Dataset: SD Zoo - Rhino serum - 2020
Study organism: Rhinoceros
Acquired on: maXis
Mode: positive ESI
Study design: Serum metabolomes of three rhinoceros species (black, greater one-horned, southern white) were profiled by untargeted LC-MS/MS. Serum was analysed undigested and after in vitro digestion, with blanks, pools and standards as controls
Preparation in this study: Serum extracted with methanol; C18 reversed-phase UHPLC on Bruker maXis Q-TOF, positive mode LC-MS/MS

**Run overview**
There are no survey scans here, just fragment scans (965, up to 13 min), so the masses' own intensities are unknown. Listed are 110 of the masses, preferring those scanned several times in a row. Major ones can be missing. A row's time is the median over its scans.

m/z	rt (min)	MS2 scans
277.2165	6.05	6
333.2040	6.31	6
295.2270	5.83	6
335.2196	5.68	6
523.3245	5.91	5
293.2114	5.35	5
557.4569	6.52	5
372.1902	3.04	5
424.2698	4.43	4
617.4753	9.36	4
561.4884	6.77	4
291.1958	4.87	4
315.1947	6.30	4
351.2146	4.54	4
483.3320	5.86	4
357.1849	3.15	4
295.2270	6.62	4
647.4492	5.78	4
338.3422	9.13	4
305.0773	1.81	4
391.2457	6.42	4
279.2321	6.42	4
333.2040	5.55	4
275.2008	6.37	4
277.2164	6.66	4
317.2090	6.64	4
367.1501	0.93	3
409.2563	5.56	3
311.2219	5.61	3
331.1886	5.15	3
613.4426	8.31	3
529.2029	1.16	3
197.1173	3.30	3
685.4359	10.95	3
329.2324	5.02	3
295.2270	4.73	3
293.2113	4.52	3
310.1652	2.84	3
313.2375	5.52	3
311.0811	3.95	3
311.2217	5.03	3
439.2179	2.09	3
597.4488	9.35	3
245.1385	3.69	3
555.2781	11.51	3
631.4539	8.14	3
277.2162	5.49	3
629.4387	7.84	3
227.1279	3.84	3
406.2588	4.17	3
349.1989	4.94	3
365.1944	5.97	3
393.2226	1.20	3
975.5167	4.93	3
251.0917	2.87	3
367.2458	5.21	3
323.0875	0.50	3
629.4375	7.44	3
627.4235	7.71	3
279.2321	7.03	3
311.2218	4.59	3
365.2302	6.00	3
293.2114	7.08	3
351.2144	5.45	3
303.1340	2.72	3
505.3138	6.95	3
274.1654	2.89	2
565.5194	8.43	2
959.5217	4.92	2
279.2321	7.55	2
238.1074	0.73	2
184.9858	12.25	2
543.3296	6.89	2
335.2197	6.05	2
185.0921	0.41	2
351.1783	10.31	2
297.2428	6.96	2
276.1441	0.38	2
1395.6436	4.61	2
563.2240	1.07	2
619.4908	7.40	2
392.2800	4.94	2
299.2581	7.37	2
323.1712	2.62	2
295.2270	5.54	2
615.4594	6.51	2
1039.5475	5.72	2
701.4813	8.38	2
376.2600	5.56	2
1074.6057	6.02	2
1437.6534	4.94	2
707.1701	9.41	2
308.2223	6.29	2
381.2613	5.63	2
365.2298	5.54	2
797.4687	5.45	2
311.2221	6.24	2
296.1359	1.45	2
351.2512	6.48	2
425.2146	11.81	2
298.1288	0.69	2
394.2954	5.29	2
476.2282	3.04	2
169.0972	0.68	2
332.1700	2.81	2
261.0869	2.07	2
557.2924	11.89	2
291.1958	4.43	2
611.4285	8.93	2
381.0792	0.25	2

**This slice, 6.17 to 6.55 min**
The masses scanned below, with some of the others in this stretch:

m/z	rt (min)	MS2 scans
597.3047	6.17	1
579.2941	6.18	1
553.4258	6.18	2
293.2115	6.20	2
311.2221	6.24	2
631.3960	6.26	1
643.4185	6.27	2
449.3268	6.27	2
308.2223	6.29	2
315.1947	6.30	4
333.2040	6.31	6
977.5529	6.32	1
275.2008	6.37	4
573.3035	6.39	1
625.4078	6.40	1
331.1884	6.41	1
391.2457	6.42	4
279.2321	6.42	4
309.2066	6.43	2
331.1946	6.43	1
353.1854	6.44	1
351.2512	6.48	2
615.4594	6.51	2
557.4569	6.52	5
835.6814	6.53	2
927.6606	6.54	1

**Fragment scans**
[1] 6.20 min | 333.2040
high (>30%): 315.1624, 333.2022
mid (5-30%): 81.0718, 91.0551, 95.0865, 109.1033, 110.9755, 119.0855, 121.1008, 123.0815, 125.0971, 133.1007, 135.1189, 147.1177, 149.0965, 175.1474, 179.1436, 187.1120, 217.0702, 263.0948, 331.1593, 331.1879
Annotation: Fragments with one fitting formula: 149.0965 C10H13O+, 119.0855 C9H11+.

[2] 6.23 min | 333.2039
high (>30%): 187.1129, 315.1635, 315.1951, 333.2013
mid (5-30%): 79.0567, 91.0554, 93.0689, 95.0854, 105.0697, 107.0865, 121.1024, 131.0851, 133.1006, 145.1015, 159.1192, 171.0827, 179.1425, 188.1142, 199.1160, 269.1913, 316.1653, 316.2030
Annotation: Losses from the precursor: H2O to 315.1951. Fragments with one fitting formula: 105.0697 C8H9+, 95.0854 C7H11+.

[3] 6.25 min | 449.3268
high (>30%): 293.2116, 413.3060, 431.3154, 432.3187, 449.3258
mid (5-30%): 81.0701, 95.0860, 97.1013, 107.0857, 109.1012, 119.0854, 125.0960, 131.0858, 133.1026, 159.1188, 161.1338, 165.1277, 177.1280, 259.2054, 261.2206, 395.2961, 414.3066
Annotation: Composition C27H45O5+; not identified further.
Fragment ions:
  81.0701 C6H9+
  95.0860 C7H11+
  97.1013 C7H13+
  107.0857 C8H11+
  109.1012 C8H13+
  119.0854 C9H11+
  125.0960 C8H13O+
  131.0858 C10H11+
  161.1338 C12H17+
  165.1277 C11H17O+
  177.1280 C12H17O+
  259.2054 C18H27O+
  293.2116 C18H29O3+
  395.2961 C27H39O2+ (loss of 3 H2O)
  413.3060 C27H41O3+ (loss of 2 H2O)
  449.3258 C27H45O5+ precursor

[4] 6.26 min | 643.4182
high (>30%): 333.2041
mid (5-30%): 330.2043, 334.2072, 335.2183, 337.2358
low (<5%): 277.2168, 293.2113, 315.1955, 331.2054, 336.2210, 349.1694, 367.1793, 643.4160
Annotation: Ion formula probably C36H60NaO8+.
Fragment ions:
  333.2041 C18H30NaO4+
  337.2358 C18H34NaO4+
  643.4160 C36H60NaO8+ precursor

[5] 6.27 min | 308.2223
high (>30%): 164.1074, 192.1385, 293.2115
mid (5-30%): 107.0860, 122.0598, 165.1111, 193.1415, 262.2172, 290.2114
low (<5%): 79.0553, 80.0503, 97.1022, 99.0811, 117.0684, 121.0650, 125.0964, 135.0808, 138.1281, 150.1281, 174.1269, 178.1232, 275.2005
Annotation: Likely formula C18H29NO3 ([M+H]+, ion C18H30NO3+).
Fragment ions:
  107.0860 C8H11+
  122.0598 C7H8NO+
  125.0964 C8H13O+
  138.1281 C9H16N+
  164.1074 C10H14NO+
  178.1232 C11H16NO+
  192.1385 C12H18NO+
  262.2172 C17H28NO+ (loss of CH2O2)
  290.2114 C18H28NO2+ (loss of H2O)
Candidates for C18H29NO3 [M+H]+, with the chance of each:
  0.15 CCCCCc1ccc(C(=O)CCCCCCCC(=O)O)[nH]1 (in silico)
  0.85 other

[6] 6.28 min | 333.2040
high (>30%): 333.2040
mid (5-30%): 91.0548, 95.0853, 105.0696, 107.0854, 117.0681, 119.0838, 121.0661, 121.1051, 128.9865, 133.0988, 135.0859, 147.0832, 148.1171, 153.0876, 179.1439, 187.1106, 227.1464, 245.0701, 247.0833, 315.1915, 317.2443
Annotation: Ion formula probably C18H30NaO4+.

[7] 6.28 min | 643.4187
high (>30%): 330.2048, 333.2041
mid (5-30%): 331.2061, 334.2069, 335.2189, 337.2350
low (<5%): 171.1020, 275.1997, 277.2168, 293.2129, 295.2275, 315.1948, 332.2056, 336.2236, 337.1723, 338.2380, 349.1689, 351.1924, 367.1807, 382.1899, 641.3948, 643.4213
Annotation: Ion formula probably C36H60NaO8+.
Fragment ions:
  277.2168 C18H29O2+
  333.2041 C18H30NaO4+
  337.2350 C18H34NaO4+
  643.4213 C36H60NaO8+ precursor

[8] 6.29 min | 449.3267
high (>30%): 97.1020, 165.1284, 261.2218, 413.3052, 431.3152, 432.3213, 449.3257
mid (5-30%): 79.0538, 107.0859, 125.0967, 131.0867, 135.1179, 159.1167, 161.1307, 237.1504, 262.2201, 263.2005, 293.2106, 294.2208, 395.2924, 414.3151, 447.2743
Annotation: Composition C27H45O5+; not identified further.
Fragment ions:
  79.0538 C6H7+
  97.1020 C7H13+
  107.0859 C8H11+
  125.0967 C8H13O+
  131.0867 C10H11+
  135.1179 C10H15+
  159.1167 C12H15+
  165.1284 C11H17O+
  261.2218 C18H29O+
  263.2005 C17H27O2+
  413.3052 C27H41O3+ (loss of 2 H2O)
  414.3151 C27H42O3+•
  449.3257 C27H45O5+ precursor

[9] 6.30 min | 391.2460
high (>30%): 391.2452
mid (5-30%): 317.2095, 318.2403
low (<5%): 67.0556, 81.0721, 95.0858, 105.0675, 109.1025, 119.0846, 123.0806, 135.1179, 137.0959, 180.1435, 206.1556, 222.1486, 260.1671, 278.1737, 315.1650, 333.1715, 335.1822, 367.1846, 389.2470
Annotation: Ion formula probably C21H36NaO5+. A better scan would help confirm this.

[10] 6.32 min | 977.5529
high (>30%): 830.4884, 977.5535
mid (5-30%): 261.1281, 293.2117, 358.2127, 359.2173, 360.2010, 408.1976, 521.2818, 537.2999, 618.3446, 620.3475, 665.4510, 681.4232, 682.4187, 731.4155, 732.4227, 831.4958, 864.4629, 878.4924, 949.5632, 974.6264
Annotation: [M+H]+ of C51H76N8O9S; a weak lead is Cyclolinopeptide E, CCC(C)C1NC(=O)C(Cc2ccccc2)NC(=O)C(C(C)CC)NC(=O)C2CCCN2C(=O)C(Cc2ccccc2)NC(=O)C(C(C)C)NC(=O)C(C(C)CC)NC(=O)C(CC[S+](C)[O-])NC1=O or something close to it. Class: Carboxylic acids and derivatives. A better scan would help confirm this.
Fragment ions:
  359.2173 C15H29N5O5+•
  732.4227 C42H58N3O8+
  864.4629 C49H64N6O6S+•
  949.5632 C50H77N8O8S+ (loss of CO)
  977.5535 C51H77N8O9S+ precursor

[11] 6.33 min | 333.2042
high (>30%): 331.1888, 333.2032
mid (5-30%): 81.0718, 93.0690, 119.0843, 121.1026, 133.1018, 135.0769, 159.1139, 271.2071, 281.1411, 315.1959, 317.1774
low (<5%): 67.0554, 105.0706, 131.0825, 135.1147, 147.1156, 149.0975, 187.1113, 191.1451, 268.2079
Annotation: Ion formula probably C18H30NaO4+. Another ion of the same compound would help confirm this.

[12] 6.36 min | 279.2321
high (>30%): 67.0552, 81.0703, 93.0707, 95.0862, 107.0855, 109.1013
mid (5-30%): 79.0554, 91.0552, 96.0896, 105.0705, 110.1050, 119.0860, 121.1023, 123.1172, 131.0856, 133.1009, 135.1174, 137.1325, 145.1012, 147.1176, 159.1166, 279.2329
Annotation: Probably FA 18:3, C18H30O2, as [M+H]+.
Fragment ions:
  67.0552 C5H7+
  79.0554 C6H7+
  81.0703 C6H9+
  91.0552 C7H7+
  93.0707 C7H9+
  95.0862 C7H11+
  105.0705 C8H9+
  107.0855 C8H11+
  109.1013 C8H13+
  119.0860 C9H11+
  121.1023 C9H13+
  123.1172 C9H15+
  131.0856 C10H11+
  133.1009 C10H13+
  135.1174 C10H15+
  137.1325 C10H17+
  145.1012 C11H13+
  147.1176 C11H15+
  279.2329 C18H31O2+ precursor

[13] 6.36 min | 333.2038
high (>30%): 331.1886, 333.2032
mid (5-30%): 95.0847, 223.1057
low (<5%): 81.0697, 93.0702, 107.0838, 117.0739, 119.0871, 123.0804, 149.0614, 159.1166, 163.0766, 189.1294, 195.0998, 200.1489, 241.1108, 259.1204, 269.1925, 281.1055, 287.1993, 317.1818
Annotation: Ion formula probably C18H30NaO4+. Another ion of the same compound would help confirm this.

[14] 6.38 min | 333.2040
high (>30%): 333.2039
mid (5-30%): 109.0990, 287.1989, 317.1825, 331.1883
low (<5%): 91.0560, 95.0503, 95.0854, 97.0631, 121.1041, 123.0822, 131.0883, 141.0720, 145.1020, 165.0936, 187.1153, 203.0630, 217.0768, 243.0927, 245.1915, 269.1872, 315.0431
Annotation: Ion formula probably C18H30NaO4+.

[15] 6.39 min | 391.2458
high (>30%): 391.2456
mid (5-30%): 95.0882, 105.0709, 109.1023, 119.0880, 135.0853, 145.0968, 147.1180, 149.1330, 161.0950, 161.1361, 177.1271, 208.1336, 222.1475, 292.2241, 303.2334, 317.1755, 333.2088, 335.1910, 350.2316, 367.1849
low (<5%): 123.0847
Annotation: Ion formula probably C21H36NaO5+. A better scan would help confirm this.

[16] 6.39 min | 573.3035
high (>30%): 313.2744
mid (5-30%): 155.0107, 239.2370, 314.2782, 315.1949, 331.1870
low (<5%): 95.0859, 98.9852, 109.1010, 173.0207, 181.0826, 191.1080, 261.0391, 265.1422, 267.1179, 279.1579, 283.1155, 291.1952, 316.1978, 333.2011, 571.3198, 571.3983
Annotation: Probably LPI 16:0, C25H49O12P, as [M+H]+.
Fragment ions:
  95.0859 C7H11+
  98.9852 H4O4P+
  155.0107 C3H8O5P+
  239.2370 C16H31O+
  313.2744 C19H37O3+
  315.1949 C13H32O6P+

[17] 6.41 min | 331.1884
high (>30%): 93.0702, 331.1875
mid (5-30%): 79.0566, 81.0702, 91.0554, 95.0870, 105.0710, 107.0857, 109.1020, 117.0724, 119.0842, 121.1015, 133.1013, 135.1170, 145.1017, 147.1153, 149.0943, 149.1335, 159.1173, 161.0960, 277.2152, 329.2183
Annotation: Ion formula probably C18H28NaO4+.
Fragment ions:
  81.0702 C6H9+
  91.0554 C7H7+
  93.0702 C7H9+
  105.0710 C8H9+
  107.0857 C8H11+
  109.1020 C8H13+
  121.1015 C9H13+
  133.1013 C10H13+
  135.1170 C10H15+
  145.1017 C11H13+
  149.0943 C8H14NaO+
  149.1335 C11H17+
  159.1173 C12H15+
  161.0960 C11H13O+
  331.1875 C18H28NaO4+ precursor

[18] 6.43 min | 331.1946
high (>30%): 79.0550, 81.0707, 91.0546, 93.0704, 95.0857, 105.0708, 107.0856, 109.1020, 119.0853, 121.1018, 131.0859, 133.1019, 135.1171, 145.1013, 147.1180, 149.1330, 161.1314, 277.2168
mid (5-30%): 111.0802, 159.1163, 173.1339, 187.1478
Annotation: Fragments with one fitting formula: 149.1330 C11H17+, 145.1013 C11H13+, 135.1171 C10H15+, 133.1019 C10H13+, 131.0859 C10H11+, 121.1018 C9H13+, 107.0856 C8H11+, 95.0857 C7H11+, 93.0704 C7H9+, 91.0546 C7H7+.

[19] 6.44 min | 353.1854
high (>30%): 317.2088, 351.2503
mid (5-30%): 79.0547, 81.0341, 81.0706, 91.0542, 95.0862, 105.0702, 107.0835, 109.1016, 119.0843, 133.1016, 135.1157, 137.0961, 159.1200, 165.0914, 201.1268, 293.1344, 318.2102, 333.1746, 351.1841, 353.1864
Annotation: Losses from the precursor: HCl to 317.2088. Fragments with one fitting formula: 165.0914 C10H13O2+, 137.0961 C9H13O+, 133.1016 C10H13+, 109.1016 C8H13+, 105.0702 C8H9+, 95.0862 C7H11+, 91.0542 C7H7+, 81.0341 C5H5O+, 79.0547 C6H7+.

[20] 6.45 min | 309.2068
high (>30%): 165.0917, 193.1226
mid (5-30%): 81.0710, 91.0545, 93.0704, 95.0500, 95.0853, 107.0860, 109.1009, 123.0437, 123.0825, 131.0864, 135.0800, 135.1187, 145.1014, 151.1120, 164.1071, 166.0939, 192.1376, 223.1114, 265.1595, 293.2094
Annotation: Ion formula probably C18H29O4+.
Fragment ions:
  81.0710 C6H9+
  91.0545 C7H7+
  93.0704 C7H9+
  95.0500 C6H7O+
  95.0853 C7H11+
  107.0860 C8H11+
  109.1009 C8H13+
  123.0437 C7H7O2+
  131.0864 C10H11+
  135.0800 C9H11O+
  145.1014 C11H13+
  151.1120 C10H15O+
  165.0917 C10H13O2+
  193.1226 C12H17O2+

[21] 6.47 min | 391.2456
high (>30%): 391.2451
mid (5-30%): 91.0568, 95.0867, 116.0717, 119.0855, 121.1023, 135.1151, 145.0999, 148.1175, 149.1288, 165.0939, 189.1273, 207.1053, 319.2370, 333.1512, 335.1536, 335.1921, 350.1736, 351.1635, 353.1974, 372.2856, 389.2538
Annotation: Ion formula probably C21H36NaO5+. A better scan would help confirm this.

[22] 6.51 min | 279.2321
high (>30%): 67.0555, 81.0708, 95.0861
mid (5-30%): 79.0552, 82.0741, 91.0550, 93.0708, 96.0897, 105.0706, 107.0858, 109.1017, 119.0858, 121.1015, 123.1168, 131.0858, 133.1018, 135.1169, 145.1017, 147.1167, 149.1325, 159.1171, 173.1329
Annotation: Composition C18H31O2+; not identified further. Class: Fatty Acyls.
Fragment ions:
  79.0552 C6H7+
  81.0708 C6H9+
  91.0550 C7H7+
  93.0708 C7H9+
  95.0861 C7H11+
  105.0706 C8H9+
  107.0858 C8H11+
  109.1017 C8H13+
  119.0858 C9H11+
  121.1015 C9H13+
  123.1168 C9H15+
  131.0858 C10H11+
  133.1018 C10H13+
  135.1169 C10H15+
  145.1017 C11H13+
  147.1167 C11H15+
  149.1325 C11H17+

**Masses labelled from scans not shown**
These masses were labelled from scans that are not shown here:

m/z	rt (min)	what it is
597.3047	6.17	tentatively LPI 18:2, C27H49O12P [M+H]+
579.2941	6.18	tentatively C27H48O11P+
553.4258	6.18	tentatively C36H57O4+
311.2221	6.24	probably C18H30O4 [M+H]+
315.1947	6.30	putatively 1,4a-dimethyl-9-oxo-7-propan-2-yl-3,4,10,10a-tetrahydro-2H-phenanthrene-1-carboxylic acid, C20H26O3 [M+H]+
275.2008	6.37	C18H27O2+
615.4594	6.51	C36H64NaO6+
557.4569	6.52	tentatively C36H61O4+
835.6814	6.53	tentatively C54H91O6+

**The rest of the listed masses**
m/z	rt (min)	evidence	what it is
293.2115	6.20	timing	probably [M+H-H2O]+ of the molecule that gives 311.2221 (C18H30O4)
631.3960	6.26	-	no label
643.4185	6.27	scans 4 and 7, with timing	probably [2M+Na]+ of the molecule that gives 311.2221 (C18H30O4)
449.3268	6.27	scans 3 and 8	C27H45O5+
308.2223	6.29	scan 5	probably C18H29NO3 [M+H]+
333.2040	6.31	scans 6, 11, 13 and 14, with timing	probably [M+Na]+ of the molecule that gives 311.2221 (C18H30O4)
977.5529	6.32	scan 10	tentatively Cyclolinopeptide E or an isomer, C51H76N8O9S [M+H]+
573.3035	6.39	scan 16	likely LPI 16:0, C25H49O12P [M+H]+
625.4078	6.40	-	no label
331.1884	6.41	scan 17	tentatively C18H28NaO4+
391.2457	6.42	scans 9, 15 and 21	tentatively C21H36NaO5+
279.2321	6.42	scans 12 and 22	likely FA 18:3, C18H30O2 [M+H]+
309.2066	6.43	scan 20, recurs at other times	tentatively C18H29O4+ (perhaps background, or a peak's tail)
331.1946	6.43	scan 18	no label
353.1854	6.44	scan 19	no label
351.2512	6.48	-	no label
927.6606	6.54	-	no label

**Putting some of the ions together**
- At 6.24 min, 4 masses probably come from one molecule, C18H30O4: 311.2221 [M+H]+, 333.2040 [M+Na]+, 293.2115 [M+H-H2O]+ and 643.4185 [2M+Na]+.